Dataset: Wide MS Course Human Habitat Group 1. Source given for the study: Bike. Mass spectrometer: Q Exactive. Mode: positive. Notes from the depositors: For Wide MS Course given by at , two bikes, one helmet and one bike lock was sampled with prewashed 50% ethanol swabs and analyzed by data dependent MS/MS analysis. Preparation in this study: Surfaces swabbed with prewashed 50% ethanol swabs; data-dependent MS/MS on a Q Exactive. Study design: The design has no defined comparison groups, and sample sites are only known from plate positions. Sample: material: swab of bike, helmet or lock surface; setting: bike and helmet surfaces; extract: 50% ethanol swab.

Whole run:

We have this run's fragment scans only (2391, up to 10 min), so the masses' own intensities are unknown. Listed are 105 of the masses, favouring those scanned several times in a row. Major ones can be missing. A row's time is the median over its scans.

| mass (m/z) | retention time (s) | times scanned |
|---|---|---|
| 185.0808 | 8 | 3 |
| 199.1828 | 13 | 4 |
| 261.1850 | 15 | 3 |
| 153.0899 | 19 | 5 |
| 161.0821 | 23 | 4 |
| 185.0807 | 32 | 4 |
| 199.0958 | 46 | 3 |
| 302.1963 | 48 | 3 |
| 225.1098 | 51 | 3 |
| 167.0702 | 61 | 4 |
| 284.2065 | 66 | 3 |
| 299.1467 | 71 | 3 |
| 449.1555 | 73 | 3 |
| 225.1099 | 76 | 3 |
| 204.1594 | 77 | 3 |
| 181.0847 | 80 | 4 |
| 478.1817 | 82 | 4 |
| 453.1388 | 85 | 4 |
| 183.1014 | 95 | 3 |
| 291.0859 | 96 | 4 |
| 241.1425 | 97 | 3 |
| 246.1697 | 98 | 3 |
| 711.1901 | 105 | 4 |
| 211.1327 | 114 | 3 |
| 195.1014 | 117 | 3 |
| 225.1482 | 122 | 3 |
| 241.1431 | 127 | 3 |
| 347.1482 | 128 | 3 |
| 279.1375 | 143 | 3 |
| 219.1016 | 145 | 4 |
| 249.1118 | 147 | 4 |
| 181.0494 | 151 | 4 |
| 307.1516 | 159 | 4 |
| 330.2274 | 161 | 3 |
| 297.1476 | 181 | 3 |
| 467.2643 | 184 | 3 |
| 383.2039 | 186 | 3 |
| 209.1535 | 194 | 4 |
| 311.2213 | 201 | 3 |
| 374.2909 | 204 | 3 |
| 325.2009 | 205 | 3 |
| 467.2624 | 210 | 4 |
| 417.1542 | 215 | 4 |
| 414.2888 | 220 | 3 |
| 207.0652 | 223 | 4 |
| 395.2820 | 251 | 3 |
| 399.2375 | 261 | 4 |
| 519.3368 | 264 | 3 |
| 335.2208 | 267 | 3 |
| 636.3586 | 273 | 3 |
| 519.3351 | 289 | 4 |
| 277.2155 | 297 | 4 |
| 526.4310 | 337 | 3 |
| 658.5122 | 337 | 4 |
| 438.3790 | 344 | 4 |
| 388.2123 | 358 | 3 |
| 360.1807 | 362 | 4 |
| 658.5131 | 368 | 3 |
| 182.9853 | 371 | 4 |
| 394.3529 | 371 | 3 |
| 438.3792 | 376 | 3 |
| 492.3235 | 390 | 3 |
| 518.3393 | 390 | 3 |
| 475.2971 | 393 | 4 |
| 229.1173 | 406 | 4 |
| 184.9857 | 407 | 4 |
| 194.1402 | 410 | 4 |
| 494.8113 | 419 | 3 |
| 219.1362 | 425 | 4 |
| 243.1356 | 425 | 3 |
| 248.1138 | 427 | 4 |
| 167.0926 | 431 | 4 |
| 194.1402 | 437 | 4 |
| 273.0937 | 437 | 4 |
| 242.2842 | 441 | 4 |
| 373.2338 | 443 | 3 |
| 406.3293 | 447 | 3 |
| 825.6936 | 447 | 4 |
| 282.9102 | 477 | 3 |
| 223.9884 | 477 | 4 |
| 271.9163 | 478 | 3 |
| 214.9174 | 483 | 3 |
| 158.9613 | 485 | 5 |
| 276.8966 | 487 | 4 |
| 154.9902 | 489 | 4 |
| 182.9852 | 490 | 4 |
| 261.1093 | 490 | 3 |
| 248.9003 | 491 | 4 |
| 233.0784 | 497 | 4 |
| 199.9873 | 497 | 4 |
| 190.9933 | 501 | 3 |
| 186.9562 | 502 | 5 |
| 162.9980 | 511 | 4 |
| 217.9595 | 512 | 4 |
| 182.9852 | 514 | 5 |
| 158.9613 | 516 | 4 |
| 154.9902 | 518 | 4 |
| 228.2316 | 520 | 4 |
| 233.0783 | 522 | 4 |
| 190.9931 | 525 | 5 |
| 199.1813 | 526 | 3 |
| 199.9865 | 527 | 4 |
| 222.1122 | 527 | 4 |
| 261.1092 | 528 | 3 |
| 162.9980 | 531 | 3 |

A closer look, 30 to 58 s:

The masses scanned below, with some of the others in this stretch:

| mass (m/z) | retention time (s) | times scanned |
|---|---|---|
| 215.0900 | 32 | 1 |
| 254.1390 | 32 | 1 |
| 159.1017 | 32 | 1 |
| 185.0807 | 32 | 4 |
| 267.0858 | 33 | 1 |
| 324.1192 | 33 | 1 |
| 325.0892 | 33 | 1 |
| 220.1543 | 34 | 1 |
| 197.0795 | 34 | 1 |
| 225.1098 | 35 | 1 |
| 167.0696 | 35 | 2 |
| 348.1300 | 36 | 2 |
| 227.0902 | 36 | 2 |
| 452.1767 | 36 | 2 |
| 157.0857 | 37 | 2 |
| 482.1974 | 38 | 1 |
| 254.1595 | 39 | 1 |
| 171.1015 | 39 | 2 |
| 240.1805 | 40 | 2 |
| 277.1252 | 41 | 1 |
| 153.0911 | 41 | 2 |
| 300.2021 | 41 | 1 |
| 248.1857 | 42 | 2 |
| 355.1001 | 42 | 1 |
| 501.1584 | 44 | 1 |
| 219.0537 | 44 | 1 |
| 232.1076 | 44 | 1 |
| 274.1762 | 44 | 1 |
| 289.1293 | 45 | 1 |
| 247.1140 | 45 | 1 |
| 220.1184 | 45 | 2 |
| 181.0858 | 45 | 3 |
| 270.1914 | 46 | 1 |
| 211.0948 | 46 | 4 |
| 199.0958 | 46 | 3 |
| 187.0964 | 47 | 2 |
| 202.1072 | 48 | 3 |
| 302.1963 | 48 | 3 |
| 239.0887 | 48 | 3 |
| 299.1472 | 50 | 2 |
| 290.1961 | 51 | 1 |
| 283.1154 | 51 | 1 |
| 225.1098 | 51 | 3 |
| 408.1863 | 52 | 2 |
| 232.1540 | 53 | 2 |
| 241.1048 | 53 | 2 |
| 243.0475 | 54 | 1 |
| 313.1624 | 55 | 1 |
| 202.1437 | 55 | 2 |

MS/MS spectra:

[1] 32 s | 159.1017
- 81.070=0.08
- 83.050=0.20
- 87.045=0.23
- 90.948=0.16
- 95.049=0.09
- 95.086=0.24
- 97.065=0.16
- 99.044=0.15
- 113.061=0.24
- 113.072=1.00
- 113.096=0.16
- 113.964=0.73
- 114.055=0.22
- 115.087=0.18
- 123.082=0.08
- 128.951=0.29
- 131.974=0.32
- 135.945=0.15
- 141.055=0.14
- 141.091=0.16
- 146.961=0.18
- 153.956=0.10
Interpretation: Ion formula probably C8H15O3+. Much of the strong signal is not assigned to this ion.

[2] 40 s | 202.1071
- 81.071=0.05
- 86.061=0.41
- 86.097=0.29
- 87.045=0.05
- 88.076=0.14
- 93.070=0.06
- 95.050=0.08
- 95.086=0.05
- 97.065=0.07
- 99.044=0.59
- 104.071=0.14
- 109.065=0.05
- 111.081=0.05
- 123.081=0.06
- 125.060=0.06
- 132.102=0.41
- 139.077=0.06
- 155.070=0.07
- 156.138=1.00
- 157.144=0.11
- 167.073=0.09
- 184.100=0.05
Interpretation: Composition C9H16NO4+; not identified further. Estimated probability 1.00.
Assigned peaks: m/z 155.070 C8H11O3+ (loss of CH5NO); m/z 132.102 C6H14NO2+ (loss of C3H2O2); m/z 125.060 C7H9O2+ (loss of C2H7NO2); m/z 111.081 C7H11O+ (loss of C2H5NO3); m/z 109.065 C7H9O+ (loss of C2H7NO3); m/z 104.071 C4H10NO2+ (loss of C5H6O2); m/z 99.044 C5H7O2+; m/z 97.065 C6H9O+; m/z 95.086 C7H11+; m/z 95.050 C6H7O+; m/z 93.070 C7H9+; m/z 88.076 C4H10NO+; m/z 87.045 C4H7O2+; m/z 86.097 C5H12N+; m/z 86.061 C4H8NO+; m/z 81.071 C6H9+

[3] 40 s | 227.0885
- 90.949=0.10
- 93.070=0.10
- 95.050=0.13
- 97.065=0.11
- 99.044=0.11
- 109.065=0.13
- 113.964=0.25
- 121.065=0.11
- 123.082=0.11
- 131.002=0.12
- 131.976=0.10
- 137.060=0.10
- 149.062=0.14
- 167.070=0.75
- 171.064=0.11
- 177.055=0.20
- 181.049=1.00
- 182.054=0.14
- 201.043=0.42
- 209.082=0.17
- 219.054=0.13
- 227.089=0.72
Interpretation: Composition C9H16NaO5+; not identified further. Another ion of the same compound would help confirm this. Much of the strong signal is not assigned to this ion.

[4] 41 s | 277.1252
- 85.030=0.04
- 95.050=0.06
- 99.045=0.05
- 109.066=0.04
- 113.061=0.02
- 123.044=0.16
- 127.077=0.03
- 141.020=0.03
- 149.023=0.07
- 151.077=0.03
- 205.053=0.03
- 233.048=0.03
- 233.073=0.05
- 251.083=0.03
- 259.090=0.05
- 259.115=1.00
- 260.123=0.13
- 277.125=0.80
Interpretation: Ion C10H22NaO7+, likely [M+Na]+ of C10H22O7; structure open. This scan alone may not settle the call. Estimated probability 0.71.
Assigned peaks: m/z 277.125 C10H22NaO7+ precursor; m/z 259.115 C10H20NaO6+ (loss of H2O); m/z 123.044 C7H7O2+; m/z 95.050 C6H7O+

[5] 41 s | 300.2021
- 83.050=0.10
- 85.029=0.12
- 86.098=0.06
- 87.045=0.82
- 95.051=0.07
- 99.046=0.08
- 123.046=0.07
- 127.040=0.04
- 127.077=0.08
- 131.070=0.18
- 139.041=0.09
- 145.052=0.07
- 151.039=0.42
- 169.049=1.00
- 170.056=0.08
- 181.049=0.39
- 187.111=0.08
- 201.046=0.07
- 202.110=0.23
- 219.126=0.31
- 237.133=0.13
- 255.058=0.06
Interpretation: Ion formula probably C12H30NO7+. This scan alone may not settle the call.

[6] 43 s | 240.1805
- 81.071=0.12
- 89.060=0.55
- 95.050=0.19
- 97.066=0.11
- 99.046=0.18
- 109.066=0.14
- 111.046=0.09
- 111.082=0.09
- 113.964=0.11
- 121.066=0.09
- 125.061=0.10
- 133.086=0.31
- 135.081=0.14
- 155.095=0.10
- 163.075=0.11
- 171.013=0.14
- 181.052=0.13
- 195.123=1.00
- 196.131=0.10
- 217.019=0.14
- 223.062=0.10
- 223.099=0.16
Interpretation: Composition C10H26NO5+; not identified further. This scan alone may not settle the call.

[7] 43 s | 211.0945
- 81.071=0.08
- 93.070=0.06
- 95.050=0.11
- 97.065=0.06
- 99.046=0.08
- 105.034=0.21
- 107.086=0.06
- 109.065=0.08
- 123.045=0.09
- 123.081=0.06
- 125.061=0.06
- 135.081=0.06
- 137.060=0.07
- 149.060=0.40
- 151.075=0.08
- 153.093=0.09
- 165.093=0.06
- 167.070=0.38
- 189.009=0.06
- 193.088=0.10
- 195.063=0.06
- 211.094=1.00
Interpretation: Ion formula probably C9H16NaO4+. Another ion of the same compound would help confirm this.

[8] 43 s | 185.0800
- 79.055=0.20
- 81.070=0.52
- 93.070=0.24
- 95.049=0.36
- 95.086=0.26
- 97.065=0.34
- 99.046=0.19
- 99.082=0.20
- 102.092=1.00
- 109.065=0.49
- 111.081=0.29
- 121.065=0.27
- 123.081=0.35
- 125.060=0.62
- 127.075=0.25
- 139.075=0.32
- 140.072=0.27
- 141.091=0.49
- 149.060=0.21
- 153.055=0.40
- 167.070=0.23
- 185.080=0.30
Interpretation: Ion C9H13O4+, likely [M+H]+ of C9H12O4; structure open. Estimated probability 0.78.
Chance of each structure for C9H12O4 [M+H]+: Vanylglycol, COc1cc(C(O)CO)ccc1O: 15%; none of these: 85%
Assigned peaks: m/z 185.080 C9H13O4+ precursor; m/z 167.070 C9H11O3+ (loss of H2O); m/z 153.055 C8H9O3+ (loss of CH4O); m/z 149.060 C9H9O2+ (loss of 2 H2O); m/z 141.091 C8H13O2+ (loss of CO2); m/z 139.075 C8H11O2+ (loss of CH2O2); m/z 127.075 C7H11O2+ (loss of C2H2O2); m/z 125.060 C7H9O2+ (loss of C2H4O2); m/z 121.065 C8H9O+ (loss of CH2O2 + H2O); m/z 111.081 C7H11O+ (loss of C2H2O3); m/z 109.065 C7H9O+ (loss of C2H4O3); m/z 97.065 C6H9O+ (loss of C3H4O3); m/z 95.086 C7H11+ (loss of C2H2O4); m/z 95.049 C6H7O+ (loss of C3H6O3); m/z 93.070 C7H9+ (loss of C2H4O4); m/z 81.070 C6H9+; m/z 79.055 C6H7+

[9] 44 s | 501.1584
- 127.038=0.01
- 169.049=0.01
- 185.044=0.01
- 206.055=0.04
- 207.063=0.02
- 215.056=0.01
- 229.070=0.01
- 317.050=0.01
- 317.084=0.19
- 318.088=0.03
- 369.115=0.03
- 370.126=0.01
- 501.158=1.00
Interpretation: [M+Na]+ of C20H30O13; a weak lead is COc1cc(OC)c(OC2OC(COC3OCC(O)(CO)C3O)C(O)C(O)C2O)c(OC)c1 or something close to it. Estimated probability 0.50. Likely class: Organooxygen compounds.
Assigned peaks: m/z 501.158 C20H30NaO13+ precursor; m/z 369.115 C15H22NaO9+; m/z 317.084 C11H18NaO9+; m/z 317.050 C12H13O10+; m/z 207.063 C9H12NaO4+; m/z 206.055 C9H11NaO4+•; m/z 169.049 C8H9O4+

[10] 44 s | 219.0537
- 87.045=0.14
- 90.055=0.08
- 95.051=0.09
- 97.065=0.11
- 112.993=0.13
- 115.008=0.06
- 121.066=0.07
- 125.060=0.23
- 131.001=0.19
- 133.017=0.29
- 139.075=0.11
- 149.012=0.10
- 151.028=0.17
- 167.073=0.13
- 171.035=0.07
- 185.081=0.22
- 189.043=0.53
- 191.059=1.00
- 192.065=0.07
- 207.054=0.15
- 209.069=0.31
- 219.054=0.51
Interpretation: Likely iron adduct ion: FeC5H15N4O2+. This scan alone may not settle the call. Estimated probability 0.87.

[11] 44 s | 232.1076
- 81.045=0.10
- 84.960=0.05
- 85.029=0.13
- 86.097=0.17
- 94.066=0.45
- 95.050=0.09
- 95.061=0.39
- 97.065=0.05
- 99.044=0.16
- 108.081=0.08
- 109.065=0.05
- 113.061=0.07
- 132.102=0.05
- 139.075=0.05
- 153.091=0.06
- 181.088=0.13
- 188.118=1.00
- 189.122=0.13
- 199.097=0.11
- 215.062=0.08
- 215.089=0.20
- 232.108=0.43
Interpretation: Ion formula probably C12H14N3O2+. The call may need more than this one scan. Estimated probability 0.82.
Assigned peaks: m/z 232.108 C12H14N3O2+ precursor; m/z 188.118 C11H14N3+ (loss of CO2); m/z 139.075 C8H11O2+ (loss of C4H3N3); m/z 109.065 C7H9O+; m/z 108.081 C7H10N+; m/z 99.044 C5H7O2+; m/z 95.061 C5H7N2+; m/z 95.050 C6H7O+; m/z 94.066 C6H8N+; m/z 85.029 C4H5O2+; m/z 81.045 C4H5N2+

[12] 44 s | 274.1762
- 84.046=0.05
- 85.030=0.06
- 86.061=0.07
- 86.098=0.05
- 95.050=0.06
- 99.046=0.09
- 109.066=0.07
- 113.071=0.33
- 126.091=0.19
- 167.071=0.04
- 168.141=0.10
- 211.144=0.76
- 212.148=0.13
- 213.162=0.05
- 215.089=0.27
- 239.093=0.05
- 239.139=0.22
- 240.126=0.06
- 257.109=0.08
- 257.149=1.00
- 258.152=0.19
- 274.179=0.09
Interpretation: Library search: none. Candidate ion formulas, none certain: C12H24N3O4+ 0.97. The first would be C12H23N3O4 as [M+H]+. Under C12H24N3O4+: assigned product ions: 257.149 C12H21N2O4+, 239.139 C12H19N2O3+, 211.144 C11H19N2O2+, 167.071 C9H11O3+, 126.091 C7H12NO+, 113.071 C5H9N2O+. Neutral losses: NH3 to 257.149, H2O + NH3 to 239.139.

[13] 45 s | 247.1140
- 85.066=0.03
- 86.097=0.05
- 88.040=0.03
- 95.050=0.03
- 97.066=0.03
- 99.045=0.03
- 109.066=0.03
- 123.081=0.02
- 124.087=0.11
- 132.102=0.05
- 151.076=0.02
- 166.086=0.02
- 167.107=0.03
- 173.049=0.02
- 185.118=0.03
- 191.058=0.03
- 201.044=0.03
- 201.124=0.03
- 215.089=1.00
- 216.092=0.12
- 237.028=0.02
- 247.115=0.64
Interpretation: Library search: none. Formula: undetermined. Neutral losses: CH4O to 215.089.

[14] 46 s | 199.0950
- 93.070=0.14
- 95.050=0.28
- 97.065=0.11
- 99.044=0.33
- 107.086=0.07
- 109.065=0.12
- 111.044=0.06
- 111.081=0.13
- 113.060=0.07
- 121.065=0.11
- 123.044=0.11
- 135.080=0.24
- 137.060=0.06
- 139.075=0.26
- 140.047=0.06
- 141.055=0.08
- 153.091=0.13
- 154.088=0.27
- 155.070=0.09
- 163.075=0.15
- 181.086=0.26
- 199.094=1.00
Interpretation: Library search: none. Formula: undetermined. Neutral losses: H2O to 181.086, 2 H2O to 163.075, CH2O2 to 153.091, C2H4O2 to 139.075. Small ions: 155.070 C8H11O3+, 141.055 C7H9O3+, 123.044 C7H7O2+, 121.065 C8H9O+, 113.060 C6H9O2+, 111.081 C7H11O+, 111.044 C6H7O2+, 109.065 C7H9O+, 107.086 C8H11+, 99.044 C5H7O2+, 97.065 C6H9O+, 95.050 C6H7O+, 93.070 C7H9+.

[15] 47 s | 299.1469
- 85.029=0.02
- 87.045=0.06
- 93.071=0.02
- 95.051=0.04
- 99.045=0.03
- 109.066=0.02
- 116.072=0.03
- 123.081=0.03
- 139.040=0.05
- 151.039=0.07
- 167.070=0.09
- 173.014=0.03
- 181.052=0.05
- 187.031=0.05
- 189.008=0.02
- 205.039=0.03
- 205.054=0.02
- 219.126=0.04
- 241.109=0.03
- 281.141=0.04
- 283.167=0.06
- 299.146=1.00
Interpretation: Ion formula probably C13H24NaO6+. Possibly formed in the source.

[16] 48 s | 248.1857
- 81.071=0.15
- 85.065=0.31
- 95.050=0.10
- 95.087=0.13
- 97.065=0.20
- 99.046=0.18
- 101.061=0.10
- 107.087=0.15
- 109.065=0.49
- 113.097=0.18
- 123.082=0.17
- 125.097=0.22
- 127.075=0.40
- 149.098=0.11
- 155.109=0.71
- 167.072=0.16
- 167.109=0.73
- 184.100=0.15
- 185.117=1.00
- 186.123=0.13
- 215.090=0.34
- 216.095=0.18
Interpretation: Ion C12H26NO4+, likely [M+NH4]+ of C12H22O4; structure open.

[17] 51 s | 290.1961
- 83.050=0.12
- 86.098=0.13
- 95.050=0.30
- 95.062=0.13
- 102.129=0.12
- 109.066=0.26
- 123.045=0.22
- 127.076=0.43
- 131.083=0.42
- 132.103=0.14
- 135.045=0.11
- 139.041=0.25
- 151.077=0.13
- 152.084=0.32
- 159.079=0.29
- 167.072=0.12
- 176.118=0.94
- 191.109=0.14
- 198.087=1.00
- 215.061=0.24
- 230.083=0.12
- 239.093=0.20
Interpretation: Ion formula probably C14H28NO5+. This scan alone may not settle the call.

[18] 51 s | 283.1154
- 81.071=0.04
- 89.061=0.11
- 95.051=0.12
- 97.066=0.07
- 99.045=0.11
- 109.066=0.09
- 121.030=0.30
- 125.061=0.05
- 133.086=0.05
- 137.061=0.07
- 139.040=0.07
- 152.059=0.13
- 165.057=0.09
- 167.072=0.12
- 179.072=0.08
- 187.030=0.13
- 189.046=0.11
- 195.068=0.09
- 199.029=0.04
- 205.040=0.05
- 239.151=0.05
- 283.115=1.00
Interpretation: Ion formula probably C12H20NaO6+. The call may need more than this one scan.

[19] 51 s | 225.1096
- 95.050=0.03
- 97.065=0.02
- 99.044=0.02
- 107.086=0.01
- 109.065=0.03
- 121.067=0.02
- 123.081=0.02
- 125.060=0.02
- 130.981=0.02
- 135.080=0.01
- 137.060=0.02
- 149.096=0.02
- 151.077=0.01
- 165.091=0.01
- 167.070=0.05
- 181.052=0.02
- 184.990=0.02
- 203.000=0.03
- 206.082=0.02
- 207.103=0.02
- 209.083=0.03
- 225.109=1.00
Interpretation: Ion C10H18NaO4+, likely [M+Na]+ of C10H18O4; structure open.

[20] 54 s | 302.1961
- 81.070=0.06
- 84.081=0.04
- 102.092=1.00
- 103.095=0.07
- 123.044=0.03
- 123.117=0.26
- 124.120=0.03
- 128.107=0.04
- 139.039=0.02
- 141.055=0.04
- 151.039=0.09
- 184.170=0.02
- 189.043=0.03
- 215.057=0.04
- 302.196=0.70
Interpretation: Likely CC1(C)CC(OC(=O)CCC(=O)O)CC(C)(C)N1CCO (C15H27NO5, [M+H]+). Estimated probability 0.71.
Chance of each structure for C15H27NO5 [M+H]+: CC1(C)CC(OC(=O)CCC(=O)O)CC(C)(C)N1CCO: 71%; none of these: 29%
Assigned peaks: m/z 302.196 C15H28NO5+ precursor; m/z 151.039 C8H7O3+; m/z 123.117 C9H15+; m/z 102.092 C5H12NO+; m/z 81.070 C6H9+

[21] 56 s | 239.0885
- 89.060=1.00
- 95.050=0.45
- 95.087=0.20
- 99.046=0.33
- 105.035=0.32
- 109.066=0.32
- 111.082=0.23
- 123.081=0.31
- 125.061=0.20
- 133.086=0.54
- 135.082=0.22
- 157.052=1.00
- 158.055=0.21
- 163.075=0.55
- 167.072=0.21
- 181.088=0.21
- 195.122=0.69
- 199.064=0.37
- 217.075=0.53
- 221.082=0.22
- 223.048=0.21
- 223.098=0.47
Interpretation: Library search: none. Formula: undetermined. Small ions: 133.086 C6H13O3+, 95.050 C6H7O+, 89.060 C4H9O2+. Possible markers: 133.086 (polyethylene glycol unit), 89.060 (polyethylene glycol unit).

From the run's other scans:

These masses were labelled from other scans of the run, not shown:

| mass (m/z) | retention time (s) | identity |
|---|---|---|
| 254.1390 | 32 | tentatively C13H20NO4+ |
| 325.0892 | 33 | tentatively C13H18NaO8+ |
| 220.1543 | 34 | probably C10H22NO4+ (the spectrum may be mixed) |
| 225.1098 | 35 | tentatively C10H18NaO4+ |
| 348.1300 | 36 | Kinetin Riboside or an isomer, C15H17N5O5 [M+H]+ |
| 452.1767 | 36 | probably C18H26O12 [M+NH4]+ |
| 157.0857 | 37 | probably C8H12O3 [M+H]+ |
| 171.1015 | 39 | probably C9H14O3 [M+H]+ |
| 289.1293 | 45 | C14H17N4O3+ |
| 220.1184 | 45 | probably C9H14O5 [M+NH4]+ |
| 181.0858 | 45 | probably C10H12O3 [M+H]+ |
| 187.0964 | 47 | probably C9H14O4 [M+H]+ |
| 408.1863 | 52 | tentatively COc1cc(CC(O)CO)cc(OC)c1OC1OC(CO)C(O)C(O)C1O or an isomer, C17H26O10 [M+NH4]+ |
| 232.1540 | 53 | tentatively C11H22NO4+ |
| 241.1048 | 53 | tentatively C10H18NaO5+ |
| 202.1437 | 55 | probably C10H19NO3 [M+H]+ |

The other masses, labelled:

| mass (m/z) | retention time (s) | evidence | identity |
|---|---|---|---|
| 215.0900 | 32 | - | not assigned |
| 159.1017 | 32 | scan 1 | tentatively C8H15O3+ (the spectrum may be mixed) |
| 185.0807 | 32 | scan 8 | probably C9H12O4 [M+H]+ |
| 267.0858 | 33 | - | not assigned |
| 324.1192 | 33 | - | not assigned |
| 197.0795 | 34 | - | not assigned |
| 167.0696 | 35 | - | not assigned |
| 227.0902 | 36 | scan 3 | probably C9H16NaO5+ (the spectrum may be mixed) |
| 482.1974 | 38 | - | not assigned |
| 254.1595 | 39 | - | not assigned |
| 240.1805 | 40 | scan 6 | probably C10H26NO5+ |
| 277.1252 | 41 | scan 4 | probably C10H22O7 [M+Na]+ |
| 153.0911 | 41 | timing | probably [M+H-H2O]+ of the molecule that gives 171.1015 (C9H14O3) |
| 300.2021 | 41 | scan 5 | tentatively C12H30NO7+ |
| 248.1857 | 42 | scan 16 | probably C12H22O4 [M+NH4]+ |
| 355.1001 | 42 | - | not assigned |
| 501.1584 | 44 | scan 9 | tentatively COc1cc(OC)c(OC2OC(COC3OCC(O)(CO)C3O)C(O)C(O)C2O)c(OC)c1 or an isomer, C20H30O13 [M+Na]+ |
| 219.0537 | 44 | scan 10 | probably an iron adduct ion |
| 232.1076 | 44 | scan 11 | tentatively C12H14N3O2+ |
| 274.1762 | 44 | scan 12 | not assigned |
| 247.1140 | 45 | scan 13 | not assigned |
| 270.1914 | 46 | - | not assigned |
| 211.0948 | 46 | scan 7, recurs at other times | tentatively C9H16NaO4+ (perhaps background, or a peak's tail) |
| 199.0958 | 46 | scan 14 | not assigned |
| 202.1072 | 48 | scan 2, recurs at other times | C9H16NO4+ (perhaps background, or a peak's tail) |
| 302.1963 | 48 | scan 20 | likely CC1(C)CC(OC(=O)CCC(=O)O)CC(C)(C)N1CCO, C15H27NO5 [M+H]+, usually a lab contaminant |
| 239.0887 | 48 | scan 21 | not assigned |
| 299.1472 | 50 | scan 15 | tentatively C13H24NaO6+ |
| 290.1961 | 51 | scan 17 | tentatively C14H28NO5+ |
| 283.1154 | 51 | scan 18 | tentatively C12H20NaO6+ |
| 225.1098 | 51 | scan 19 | probably C10H18O4 [M+Na]+ |
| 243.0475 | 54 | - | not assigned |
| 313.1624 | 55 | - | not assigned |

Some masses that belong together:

- At 39 s, 2 masses probably come from one molecule, C9H14O3: 171.1015 [M+H]+ and 153.0911 [M+H-H2O]+.